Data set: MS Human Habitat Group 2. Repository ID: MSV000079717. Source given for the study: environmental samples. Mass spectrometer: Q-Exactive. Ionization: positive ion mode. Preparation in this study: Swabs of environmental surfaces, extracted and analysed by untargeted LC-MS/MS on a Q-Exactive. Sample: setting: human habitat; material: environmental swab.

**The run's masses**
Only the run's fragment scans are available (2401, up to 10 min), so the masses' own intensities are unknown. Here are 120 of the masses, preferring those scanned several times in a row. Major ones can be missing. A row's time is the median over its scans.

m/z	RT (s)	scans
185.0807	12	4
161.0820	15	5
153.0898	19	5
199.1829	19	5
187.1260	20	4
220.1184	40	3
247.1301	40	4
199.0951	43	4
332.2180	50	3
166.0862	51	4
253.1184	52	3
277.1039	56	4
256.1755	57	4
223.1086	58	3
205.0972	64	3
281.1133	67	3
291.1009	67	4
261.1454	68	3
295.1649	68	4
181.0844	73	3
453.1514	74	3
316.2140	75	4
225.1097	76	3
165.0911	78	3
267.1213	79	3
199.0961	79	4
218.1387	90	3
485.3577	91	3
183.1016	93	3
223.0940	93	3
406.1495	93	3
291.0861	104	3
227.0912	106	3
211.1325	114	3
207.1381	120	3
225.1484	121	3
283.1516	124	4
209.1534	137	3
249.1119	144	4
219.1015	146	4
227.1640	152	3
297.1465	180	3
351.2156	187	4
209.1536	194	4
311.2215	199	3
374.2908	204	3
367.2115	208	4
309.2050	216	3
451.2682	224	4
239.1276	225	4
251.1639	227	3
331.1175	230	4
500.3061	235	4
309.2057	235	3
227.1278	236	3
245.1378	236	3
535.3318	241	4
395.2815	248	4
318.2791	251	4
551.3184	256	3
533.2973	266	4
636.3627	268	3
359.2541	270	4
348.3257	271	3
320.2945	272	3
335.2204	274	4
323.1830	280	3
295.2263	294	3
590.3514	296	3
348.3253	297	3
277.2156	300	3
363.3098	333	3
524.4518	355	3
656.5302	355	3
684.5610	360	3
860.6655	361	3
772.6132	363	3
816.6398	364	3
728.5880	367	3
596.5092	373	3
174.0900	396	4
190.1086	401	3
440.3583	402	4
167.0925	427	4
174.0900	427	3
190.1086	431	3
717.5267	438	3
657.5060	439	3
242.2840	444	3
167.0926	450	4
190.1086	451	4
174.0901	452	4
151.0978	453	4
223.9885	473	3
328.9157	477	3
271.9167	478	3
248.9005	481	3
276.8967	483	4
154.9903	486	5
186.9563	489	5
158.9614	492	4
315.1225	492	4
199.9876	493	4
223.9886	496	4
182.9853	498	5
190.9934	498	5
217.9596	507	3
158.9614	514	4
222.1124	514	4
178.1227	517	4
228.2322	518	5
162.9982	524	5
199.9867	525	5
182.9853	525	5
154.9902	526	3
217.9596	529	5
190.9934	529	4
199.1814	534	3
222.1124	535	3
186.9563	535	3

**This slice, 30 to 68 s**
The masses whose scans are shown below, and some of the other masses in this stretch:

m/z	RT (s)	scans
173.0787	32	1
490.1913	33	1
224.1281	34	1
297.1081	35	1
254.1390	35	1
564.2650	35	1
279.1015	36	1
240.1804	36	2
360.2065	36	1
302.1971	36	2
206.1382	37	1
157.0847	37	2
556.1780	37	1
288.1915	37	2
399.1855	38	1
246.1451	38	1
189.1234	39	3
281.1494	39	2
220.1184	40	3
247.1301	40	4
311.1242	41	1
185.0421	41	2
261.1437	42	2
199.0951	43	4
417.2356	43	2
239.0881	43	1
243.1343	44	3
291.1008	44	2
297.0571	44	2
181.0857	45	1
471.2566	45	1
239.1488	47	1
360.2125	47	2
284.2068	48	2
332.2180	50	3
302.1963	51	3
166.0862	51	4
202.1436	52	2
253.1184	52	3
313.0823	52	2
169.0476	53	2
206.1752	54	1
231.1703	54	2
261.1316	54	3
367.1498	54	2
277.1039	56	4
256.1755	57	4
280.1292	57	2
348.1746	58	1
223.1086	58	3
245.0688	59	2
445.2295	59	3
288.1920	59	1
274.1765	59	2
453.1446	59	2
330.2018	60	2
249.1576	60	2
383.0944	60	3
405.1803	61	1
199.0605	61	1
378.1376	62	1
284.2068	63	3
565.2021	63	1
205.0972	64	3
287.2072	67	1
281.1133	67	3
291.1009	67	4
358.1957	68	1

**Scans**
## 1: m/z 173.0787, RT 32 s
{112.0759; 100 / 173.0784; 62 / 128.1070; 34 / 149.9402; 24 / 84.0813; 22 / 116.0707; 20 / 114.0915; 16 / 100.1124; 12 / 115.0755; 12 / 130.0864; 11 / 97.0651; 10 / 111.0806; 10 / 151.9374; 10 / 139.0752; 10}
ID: Small ions: 116.0707 C5H10NO2+.

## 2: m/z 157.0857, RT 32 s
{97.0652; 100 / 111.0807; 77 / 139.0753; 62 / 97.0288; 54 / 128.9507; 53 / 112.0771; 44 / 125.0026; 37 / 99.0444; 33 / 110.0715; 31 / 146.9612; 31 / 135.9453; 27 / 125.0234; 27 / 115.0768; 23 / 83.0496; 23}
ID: Mass differences fit H2O to 139.0753, CH2O2 to 111.0807, C2H4O2 to 97.0652. Small ions: 111.0807 C7H11O+, 99.0444 C5H7O2+, 97.0652 C6H9O+, 97.0288 C5H5O2+, 83.0496 C5H7O+.

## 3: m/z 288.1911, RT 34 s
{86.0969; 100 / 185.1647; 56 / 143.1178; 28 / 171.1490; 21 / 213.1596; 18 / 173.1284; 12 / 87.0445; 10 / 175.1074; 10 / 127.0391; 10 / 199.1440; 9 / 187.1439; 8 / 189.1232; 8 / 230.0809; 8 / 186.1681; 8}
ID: Best ion formula, uncertain: C13H26N3O4+. (p = 0.73).
Peaks: 213.1596 C11H21N2O2+ (C2H5NO2 lost) | 199.1440 C10H19N2O2+ (C3H7NO2 lost) | 189.1232 C8H17N2O3+ (C5H9NO lost) | 187.1439 C9H19N2O2+ | 185.1647 C10H21N2O+ | 175.1074 C7H15N2O3+ | 173.1284 C8H17N2O2+ | 171.1490 C9H19N2O+ | 143.1178 C7H15N2O+ | 127.0391 C6H7O3+ | 87.0445 C4H7O2+ | 86.0969 C5H12N+

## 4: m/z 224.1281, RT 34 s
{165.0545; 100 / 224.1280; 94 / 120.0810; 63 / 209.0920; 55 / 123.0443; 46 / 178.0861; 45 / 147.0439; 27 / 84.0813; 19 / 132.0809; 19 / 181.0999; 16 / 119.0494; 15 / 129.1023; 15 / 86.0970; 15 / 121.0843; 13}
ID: Best ion formula, uncertain: C12H18NO3+. (p = 0.83).
Peaks: 224.1280 C12H18NO3+ (precursor) | 178.0861 C10H12NO2+ (C2H6O lost) | 165.0545 C9H9O3+ (C3H9N lost) | 147.0439 C9H7O2+ | 132.0809 C9H10N+ (C3H8O3 lost) | 123.0443 C7H7O2+ | 120.0810 C8H10N+ | 119.0494 C8H7O+ | 86.0970 C5H12N+ | 84.0813 C5H10N+

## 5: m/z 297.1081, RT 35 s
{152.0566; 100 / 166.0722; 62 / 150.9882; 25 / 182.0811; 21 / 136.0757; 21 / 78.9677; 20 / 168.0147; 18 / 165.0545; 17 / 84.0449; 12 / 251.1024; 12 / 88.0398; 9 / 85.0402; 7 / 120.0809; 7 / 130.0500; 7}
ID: Best ion formula, uncertain: C13H17N2O6+.

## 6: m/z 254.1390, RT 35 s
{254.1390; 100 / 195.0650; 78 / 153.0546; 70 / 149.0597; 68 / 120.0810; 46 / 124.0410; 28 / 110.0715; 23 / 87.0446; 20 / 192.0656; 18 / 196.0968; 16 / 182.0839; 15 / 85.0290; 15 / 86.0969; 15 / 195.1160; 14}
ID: Mass differences fit C3H9N to 195.0650. Tentative formulas, best first: C13H20NO4+ 0.67. If C13H20NO4+: fragments: 196.0968 C10H14NO3+, 195.0650 C10H11O4+, 192.0656 C10H10NO3+, 153.0546 C8H9O3+, 149.0597 C9H9O2+, 120.0810 C8H10N+, 87.0446 C4H7O2+, 86.0969 C5H12N+, 85.0290 C4H5O2+.

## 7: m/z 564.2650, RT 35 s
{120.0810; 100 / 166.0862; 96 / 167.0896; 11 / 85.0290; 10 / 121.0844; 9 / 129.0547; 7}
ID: Small ions: 129.0547 C6H9O3+, 120.0810 C8H10N+, 85.0290 C4H5O2+.

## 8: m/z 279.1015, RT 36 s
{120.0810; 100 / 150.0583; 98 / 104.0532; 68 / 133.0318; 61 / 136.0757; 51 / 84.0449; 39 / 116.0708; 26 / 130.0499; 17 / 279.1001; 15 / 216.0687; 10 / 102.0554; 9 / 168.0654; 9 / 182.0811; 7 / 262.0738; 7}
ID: Tentatively gamma-Glutamylmethionine, CSCCC(NC(=O)CCC(N)C(=O)O)C(=O)O (C10H18N2O5S, [M+H]+). (p = 0.53). Likely class: Carboxylic acids and derivatives.
Possible structures for C10H18N2O5S [M+H]+ (probability): gamma-Glutamylmethionine, CSCCC(NC(=O)CCC(N)C(=O)O)C(=O)O: 0.53 | Glu-Met, CSCCC(NC(=O)C(N)CCC(=O)O)C(=O)O: 0.03 | something else: 0.44
Peaks: 279.1001 C10H19N2O5S+ (precursor) | 262.0738 C10H16NO5S+ (NH3 lost) | 216.0687 C9H14NO3S+ (CH5NO2 lost) | 182.0811 C9H12NO3+ | 168.0654 C8H10NO3+ | 150.0583 C5H12NO2S+ | 136.0757 C8H10NO+ | 133.0318 C5H9O2S+ | 130.0499 C5H8NO3+ | 120.0810 C8H10N+ | 116.0708 C5H10NO2+ | 104.0532 C4H10NS+ | 102.0554 C4H8NO2+ | 84.0449 C4H6NO+

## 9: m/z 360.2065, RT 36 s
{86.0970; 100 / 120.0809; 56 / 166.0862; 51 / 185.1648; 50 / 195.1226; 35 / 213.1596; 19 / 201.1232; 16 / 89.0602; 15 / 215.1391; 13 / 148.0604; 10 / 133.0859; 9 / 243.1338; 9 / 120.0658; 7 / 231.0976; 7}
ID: Small ions: 120.0809 C8H10N+, 120.0658 C4H10NO3+, 89.0602 C4H9O2+, 86.0970 C5H12N+.

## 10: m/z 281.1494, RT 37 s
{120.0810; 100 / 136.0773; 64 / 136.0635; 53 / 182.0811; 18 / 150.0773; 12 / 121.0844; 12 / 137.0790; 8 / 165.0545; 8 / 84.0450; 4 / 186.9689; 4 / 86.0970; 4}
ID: C14H21N2O4+; most likely C14H20N2O4 as [M+H]+. No structure assigned. (p = 0.81). Likely class: Carboxylic acids and derivatives.
Possible structures for C14H20N2O4 [M+H]+ (probability): 2-(5-aminopentanoylamino)-3-(4-hydroxyphenyl)propanoic acid, NCCCCC(=O)NC(Cc1ccc(O)cc1)C(=O)O: 0.27 | Val-Tyr, CC(C)C(N)C(=O)NC(Cc1ccc(O)cc1)C(=O)O: 0.05 | something else: 0.68
Peaks: 182.0811 C9H12NO3+ (C5H9NO lost) | 165.0545 C9H9O3+ | 136.0635 C7H8N2O+• | 120.0810 C8H10N+ | 86.0970 C5H12N+ | 84.0450 C4H6NO+

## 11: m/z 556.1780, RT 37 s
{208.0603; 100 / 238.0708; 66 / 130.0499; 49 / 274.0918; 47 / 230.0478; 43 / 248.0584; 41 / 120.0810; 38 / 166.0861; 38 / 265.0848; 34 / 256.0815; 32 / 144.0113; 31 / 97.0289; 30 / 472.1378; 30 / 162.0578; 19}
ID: Best ion formula, uncertain: C20H34N3O13S+. (p = 0.65).
Possible structures for C20H33N3O13S [M+H]+ (probability): N-Fructosyl S-(2-carboxypropyl)glutathione, CC(CSCC(NC(=O)CCC(NCC1(O)OCC(O)C(O)C1O)C(=O)O)C(=O)NCC(=O)O)C(=O)O: 0.15 | CC(CSCC(NC(=O)CCC(NC1(CO)OC(CO)C(O)C1O)C(=O)O)C(=O)NCC(=O)O)C(=O)O: 0.03 | something else: 0.82
Peaks: 472.1378 C19H26N3O9S+ | 274.0918 C11H16NO7+ | 256.0815 C11H14NO6+ | 248.0584 C9H14NO5S+ | 238.0708 C11H12NO5+ | 230.0478 C9H12NO4S+ | 208.0603 C10H10NO4+ | 166.0861 C9H12NO2+ | 162.0578 C6H12NO2S+ | 144.0113 C5H6NO2S+ | 130.0499 C5H8NO3+ | 120.0810 C8H10N+ | 97.0289 C5H5O2+

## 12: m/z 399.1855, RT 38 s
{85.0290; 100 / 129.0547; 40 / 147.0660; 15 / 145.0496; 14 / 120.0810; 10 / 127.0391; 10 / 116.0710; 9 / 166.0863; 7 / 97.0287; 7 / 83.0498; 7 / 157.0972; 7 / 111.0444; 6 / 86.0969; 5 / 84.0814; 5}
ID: Small ions: 129.0547 C6H9O3+, 127.0391 C6H7O3+, 120.0810 C8H10N+, 116.0710 C5H10NO2+, 111.0444 C6H7O2+, 97.0287 C5H5O2+, 86.0969 C5H12N+, 85.0290 C4H5O2+, 83.0498 C5H7O+.

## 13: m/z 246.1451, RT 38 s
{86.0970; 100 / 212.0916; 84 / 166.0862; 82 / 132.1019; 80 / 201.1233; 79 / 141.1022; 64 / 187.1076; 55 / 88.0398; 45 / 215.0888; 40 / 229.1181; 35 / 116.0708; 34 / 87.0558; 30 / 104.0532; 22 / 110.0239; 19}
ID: C10H20N3O4+; most likely C10H19N3O4 as [M+H]+. No structure assigned. (p = 0.96).
Possible structures for C10H19N3O4 [M+H]+ (probability): Asn-Leu, CC(C)CC(NC(=O)C(N)CC(N)=O)C(=O)O: 0.12 | Asparaginyl-Isoleucine, CCC(C)C(NC(=O)C(N)CC(N)=O)C(=O)O: 0.04 | something else: 0.84
Peaks: 229.1181 C10H17N2O4+ (NH3 lost) | 201.1233 C9H17N2O3+ (CH3NO lost) | 187.1076 C8H15N2O3+ (C2H5NO lost) | 166.0862 C9H12NO2+ | 141.1022 C7H13N2O+ | 132.1019 C6H14NO2+ | 116.0708 C5H10NO2+ | 110.0239 C5H4NO2+ | 88.0398 C3H6NO2+ | 87.0558 C3H7N2O+ | 86.0970 C5H12N+

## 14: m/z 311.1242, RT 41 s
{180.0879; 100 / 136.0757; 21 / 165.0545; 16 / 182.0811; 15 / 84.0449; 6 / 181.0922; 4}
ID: [M+H]+ of C14H18N2O6, probably Glutamyltyrosine, NC(CCC(=O)NC(Cc1ccc(O)cc1)C(=O)O)C(=O)O.

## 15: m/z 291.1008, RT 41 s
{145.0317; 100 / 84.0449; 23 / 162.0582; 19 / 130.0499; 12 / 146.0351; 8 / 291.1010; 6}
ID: Tentatively CC=CSCC(NC(=O)CCC(N)C(=O)O)C(=O)O (C11H18N2O5S, [M+H]+). (p = 0.64). Likely class: Carboxylic acids and derivatives.
Possible structures for C11H18N2O5S [M+H]+ (probability): CC=CSCC(NC(=O)CCC(N)C(=O)O)C(=O)O: 0.64 | something else: 0.36
Peaks: 291.1010 C11H19N2O5S+ (precursor) | 162.0582 C6H12NO2S+ | 145.0317 C6H9O2S+ | 130.0499 C5H8NO3+ | 84.0449 C4H6NO+

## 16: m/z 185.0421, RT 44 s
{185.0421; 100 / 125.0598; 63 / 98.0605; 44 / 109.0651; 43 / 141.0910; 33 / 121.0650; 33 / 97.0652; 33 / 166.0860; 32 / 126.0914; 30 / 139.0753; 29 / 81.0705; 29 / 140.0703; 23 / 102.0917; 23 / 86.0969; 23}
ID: Unknown.

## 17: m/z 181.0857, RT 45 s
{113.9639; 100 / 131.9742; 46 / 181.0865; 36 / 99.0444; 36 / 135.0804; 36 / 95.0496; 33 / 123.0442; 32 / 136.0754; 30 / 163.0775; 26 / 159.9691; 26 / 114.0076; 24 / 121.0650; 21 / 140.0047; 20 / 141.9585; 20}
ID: Best ion formula, uncertain: C10H13O3+.

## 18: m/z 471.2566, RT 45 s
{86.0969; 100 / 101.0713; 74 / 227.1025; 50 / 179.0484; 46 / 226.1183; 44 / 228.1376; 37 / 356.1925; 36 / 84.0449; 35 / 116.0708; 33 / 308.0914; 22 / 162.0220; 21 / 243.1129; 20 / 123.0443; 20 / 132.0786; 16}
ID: Small ions: 123.0443 C7H7O2+, 116.0708 C5H10NO2+, 101.0713 C4H9N2O+, 86.0969 C5H12N+, 84.0449 C4H6NO+.

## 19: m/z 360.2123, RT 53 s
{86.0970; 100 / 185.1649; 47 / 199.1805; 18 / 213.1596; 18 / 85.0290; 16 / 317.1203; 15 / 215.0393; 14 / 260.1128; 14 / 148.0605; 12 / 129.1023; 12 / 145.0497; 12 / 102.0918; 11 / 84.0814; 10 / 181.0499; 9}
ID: C16H30N3O6+; most likely C16H29N3O6 as [M+H]+. No structure assigned. (p = 0.99).
Possible structures for C16H29N3O6 [M+H]+ (probability): Leu-Val-Glu, CC(C)CC(N)C(=O)NC(C(=O)NC(CCC(=O)O)C(=O)O)C(C)C: 0.07 | Val-Leu-Glu, CC(C)CC(NC(=O)C(N)C(C)C)C(=O)NC(CCC(=O)O)C(=O)O: 0.04 | Val-Ile-Glu, CCC(C)C(NC(=O)C(N)C(C)C)C(=O)NC(CCC(=O)O)C(=O)O: 0.03 | something else: 0.86
Peaks: 260.1128 C11H18NO6+ | 213.1596 C11H21N2O2+ | 199.1805 C11H23N2O+ | 185.1649 C10H21N2O+ | 181.0499 C9H9O4+ | 148.0605 C5H10NO4+ | 145.0497 C6H9O4+ | 129.1023 C6H13N2O+ | 102.0918 C5H12NO+ | 86.0970 C5H12N+ | 85.0290 C4H5O2+ | 84.0814 C5H10N+

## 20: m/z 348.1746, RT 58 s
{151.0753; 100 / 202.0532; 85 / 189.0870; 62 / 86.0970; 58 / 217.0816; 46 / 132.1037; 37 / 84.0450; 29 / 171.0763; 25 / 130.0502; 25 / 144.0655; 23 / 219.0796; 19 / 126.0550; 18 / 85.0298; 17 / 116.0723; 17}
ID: Small ions: 171.0763 C7H11N2O3+, 144.0655 C6H10NO3+, 130.0502 C5H8NO3+, 126.0550 C6H8NO2+, 86.0970 C5H12N+, 84.0450 C4H6NO+. Tentative formulas, best first: C16H31NO3PS+ 0.11.

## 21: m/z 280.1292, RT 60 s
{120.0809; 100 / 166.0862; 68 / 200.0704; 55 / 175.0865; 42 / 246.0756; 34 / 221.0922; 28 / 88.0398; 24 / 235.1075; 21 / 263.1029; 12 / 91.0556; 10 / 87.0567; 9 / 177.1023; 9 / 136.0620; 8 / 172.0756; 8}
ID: [M+H]+ of C13H17N3O4. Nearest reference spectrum asparaginyl-phenylalanine, NC(=O)CC(N)C(=O)NC(Cc1ccccc1)C(=O)O; the fit is partial, so an isomer is as likely. (Organic acids and derivatives > Carboxylic acids and derivatives).
Peaks: 263.1029 C13H15N2O4+ (NH3 lost) | 221.0922 C11H13N2O3+ (C2H5NO lost) | 200.0704 C12H10NO2+ | 177.1023 C10H13N2O+ | 175.0865 C10H11N2O+ | 172.0756 C11H10NO+ | 166.0862 C9H12NO2+ | 120.0809 C8H10N+

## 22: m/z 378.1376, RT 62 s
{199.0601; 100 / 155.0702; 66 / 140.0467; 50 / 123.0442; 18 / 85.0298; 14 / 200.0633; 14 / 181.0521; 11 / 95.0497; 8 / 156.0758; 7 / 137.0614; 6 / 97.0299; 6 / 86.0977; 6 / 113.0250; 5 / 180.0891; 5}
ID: [M+NH4]+ of C15H20O10: Glucosyringic acid, COc1cc(C(=O)O)cc(OC)c1OC1OC(CO)C(O)C(O)C1O, or an isomer much like it. (p = 0.93).
Possible structures for C15H20O10 [M+NH4]+ (probability): Glucosyringic acid, COc1cc(C(=O)O)cc(OC)c1OC1OC(CO)C(O)C(O)C1O: 0.40 | Benzoic acid + 1O, 2MeO, O-Hex, COc1cc(C(=O)OC2OC(CO)C(O)C(O)C2O)cc(OC)c1O: 0.12 | something else: 0.48
Peaks: 199.0601 C9H11O5+ | 181.0521 C12H7NO+• | 155.0702 C8H11O3+ | 140.0467 C7H8O3+• | 123.0442 C7H7O2+ | 95.0497 C6H7O+

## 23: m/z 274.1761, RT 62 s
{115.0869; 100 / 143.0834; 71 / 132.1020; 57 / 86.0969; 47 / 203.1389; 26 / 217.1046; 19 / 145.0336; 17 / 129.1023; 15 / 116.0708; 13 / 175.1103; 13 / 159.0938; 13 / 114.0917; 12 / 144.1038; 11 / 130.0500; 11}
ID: C12H24N3O4+; most likely C12H23N3O4 as [M+H]+. No structure assigned. (p = 0.93).
Peaks: 203.1389 C9H19N2O3+ (C3H5NO lost) | 175.1103 C10H13N3+• | 132.1020 C6H14NO2+ | 130.0500 C5H8NO3+ | 129.1023 C6H13N2O+ | 116.0708 C5H10NO2+ | 115.0869 C5H11N2O+ | 114.0917 C6H12NO+ | 86.0969 C5H12N+

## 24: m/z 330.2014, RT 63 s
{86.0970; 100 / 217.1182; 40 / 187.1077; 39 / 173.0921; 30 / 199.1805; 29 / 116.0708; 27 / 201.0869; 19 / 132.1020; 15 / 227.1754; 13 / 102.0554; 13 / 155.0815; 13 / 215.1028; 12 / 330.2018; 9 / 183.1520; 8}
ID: C15H28N3O5+; most likely C15H27N3O5 as [M+H]+. No structure assigned. (p = 0.95).
Possible structures for C15H27N3O5 [M+H]+ (probability): Ile-Pro-Thr, CCC(C)C(N)C(=O)N1CCCC1C(=O)NC(C(=O)O)C(C)O: 0.19 | Leu-Pro-Thr, CC(C)CC(N)C(=O)N1CCCC1C(=O)NC(C(=O)O)C(C)O: 0.06 | Ile-Thr-Pro, CCC(C)C(N)C(=O)NC(C(=O)N1CCCC1C(=O)O)C(C)O: 0.03 | something else: 0.72
Peaks: 330.2018 C15H28N3O5+ (precursor) | 227.1754 C12H23N2O2+ | 217.1182 C9H17N2O4+ | 215.1028 C9H15N2O4+ | 201.0869 C8H13N2O4+ | 199.1805 C11H23N2O+ | 187.1077 C8H15N2O3+ | 173.0921 C7H13N2O3+ | 155.0815 C7H11N2O2+ | 132.1020 C6H14NO2+ | 116.0708 C5H10NO2+ | 102.0554 C4H8NO2+ | 86.0970 C5H12N+

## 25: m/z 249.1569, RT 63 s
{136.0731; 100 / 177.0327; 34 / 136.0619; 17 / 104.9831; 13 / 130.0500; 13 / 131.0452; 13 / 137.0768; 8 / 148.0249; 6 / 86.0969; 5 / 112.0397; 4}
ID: The ion is C12H22N2NaO2+. This ion alone may not settle the call. (p = 0.95).
Peaks: 136.0731 C6H11NNaO+ | 112.0397 C5H6NO2+ | 86.0969 C5H12N+

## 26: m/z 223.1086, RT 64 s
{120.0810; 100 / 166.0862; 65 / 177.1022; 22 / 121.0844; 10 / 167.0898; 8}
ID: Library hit: Glycyl-L-phenylalanine; C11H14N2O3; [M+H]+; NCC(=O)NC(Cc1ccccc1)C(=O)O. Belongs to Organic acids and derivatives / Carboxylic acids and derivatives.
Peaks: 177.1022 C10H13N2O+ (CH2O2 lost) | 166.0862 C9H12NO2+ (C2H3NO lost) | 120.0810 C8H10N+ phenylalanine immonium

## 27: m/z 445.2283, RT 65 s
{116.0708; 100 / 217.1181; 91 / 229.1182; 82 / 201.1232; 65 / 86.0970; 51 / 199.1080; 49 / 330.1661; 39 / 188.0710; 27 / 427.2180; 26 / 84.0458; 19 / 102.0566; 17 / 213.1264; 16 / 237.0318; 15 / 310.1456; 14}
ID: C19H33N4O8+; most likely C19H32N4O8 as [M+H]+. No structure assigned. (p = 0.97).
Peaks: 427.2180 C19H31N4O7+ (H2O lost) | 330.1661 C14H24N3O6+ | 229.1182 C10H17N2O4+ | 217.1181 C9H17N2O4+ | 213.1264 C13H15N3+• | 201.1232 C9H17N2O3+ | 199.1080 C9H15N2O3+ | 188.0710 C11H10NO2+ | 116.0708 C5H10NO2+ | 86.0970 C5H12N+

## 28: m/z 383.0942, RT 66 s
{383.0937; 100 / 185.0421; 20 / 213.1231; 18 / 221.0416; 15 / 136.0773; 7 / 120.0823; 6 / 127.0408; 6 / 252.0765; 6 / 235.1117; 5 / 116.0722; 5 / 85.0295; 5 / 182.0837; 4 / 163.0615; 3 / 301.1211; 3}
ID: Comes out with scan 22, and the two masses fit one molecule, C15H20O10, as [M+NH4]+ there and [M+Na]+ here. Without that clue: Mass differences fit C6H10O5 to 221.0416.

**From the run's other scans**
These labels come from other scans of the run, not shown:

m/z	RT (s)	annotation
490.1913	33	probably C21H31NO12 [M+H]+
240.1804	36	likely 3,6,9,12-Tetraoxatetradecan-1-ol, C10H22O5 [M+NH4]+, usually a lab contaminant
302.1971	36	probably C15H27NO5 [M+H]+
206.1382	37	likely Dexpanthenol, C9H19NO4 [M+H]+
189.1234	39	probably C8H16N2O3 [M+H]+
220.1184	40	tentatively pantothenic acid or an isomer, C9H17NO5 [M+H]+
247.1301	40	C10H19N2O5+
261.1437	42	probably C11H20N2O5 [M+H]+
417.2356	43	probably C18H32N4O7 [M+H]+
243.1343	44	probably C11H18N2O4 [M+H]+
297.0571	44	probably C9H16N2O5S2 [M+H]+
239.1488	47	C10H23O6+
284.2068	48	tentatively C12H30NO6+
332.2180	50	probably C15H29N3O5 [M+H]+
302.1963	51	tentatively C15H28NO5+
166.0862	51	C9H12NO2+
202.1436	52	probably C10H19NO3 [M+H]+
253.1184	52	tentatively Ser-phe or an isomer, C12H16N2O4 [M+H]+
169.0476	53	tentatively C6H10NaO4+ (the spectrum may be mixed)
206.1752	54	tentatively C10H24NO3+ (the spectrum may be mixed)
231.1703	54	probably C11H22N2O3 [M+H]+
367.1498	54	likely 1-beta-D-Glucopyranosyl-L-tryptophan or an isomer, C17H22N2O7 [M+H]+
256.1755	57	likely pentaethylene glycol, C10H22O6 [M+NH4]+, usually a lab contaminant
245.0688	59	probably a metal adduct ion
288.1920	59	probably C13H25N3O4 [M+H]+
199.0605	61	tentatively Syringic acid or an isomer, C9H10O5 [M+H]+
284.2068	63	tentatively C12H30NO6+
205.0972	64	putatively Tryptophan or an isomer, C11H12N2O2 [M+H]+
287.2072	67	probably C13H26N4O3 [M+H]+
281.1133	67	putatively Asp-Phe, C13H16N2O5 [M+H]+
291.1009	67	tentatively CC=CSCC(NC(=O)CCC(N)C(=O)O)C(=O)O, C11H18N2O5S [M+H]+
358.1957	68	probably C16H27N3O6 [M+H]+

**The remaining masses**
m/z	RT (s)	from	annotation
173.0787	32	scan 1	unknown
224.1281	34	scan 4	tentatively C12H18NO3+
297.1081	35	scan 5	tentatively C13H17N2O6+
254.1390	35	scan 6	unknown
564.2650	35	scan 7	unknown
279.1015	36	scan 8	tentatively gamma-Glutamylmethionine, C10H18N2O5S [M+H]+
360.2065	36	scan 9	unknown
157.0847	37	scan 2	unknown
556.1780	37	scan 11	tentatively C20H34N3O13S+
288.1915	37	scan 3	tentatively C13H26N3O4+
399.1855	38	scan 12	unknown
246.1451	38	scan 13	probably C10H19N3O4 [M+H]+
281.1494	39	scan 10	probably C14H20N2O4 [M+H]+
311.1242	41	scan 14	likely Glutamyltyrosine, C14H18N2O6 [M+H]+
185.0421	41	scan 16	unknown
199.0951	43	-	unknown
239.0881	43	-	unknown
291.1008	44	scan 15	tentatively CC=CSCC(NC(=O)CCC(N)C(=O)O)C(=O)O, C11H18N2O5S [M+H]+
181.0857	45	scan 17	tentatively C10H13O3+
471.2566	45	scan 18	unknown
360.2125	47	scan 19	probably C16H29N3O6 [M+H]+
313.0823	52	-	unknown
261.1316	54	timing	probably [M+Na]+ of the molecule that gives 256.1755 (likely pentaethylene glycol), usually a lab contaminant
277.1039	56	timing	probably [M+K]+ of the molecule that gives 256.1755 (likely pentaethylene glycol), usually a lab contaminant
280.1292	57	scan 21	tentatively asparaginyl-phenylalanine or an isomer, C13H17N3O4 [M+H]+
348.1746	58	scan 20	unknown
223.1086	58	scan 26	putatively Glycyl-L-phenylalanine, C11H14N2O3 [M+H]+
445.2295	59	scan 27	probably C19H32N4O8 [M+H]+
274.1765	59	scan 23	probably C12H23N3O4 [M+H]+
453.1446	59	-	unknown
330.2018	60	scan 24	probably C15H27N3O5 [M+H]+
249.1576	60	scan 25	probably C12H22N2NaO2+
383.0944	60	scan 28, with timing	probably [M+Na]+ of the molecule that gives 378.1376 (Glucosyringic acid or an isomer)
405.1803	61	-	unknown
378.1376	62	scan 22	Glucosyringic acid or an isomer, C15H20O10 [M+NH4]+
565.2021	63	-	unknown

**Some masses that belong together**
- At 57 s, 3 masses probably come from one molecule, likely pentaethylene glycol (C10H22O6), usually a lab contaminant: 256.1755 [M+NH4]+, 261.1316 [M+Na]+ and 277.1039 [M+K]+.
- At 62 s, 2 masses probably come from one molecule, Glucosyringic acid or an isomer (C15H20O10): 378.1376 [M+NH4]+ and 383.0944 [M+Na]+.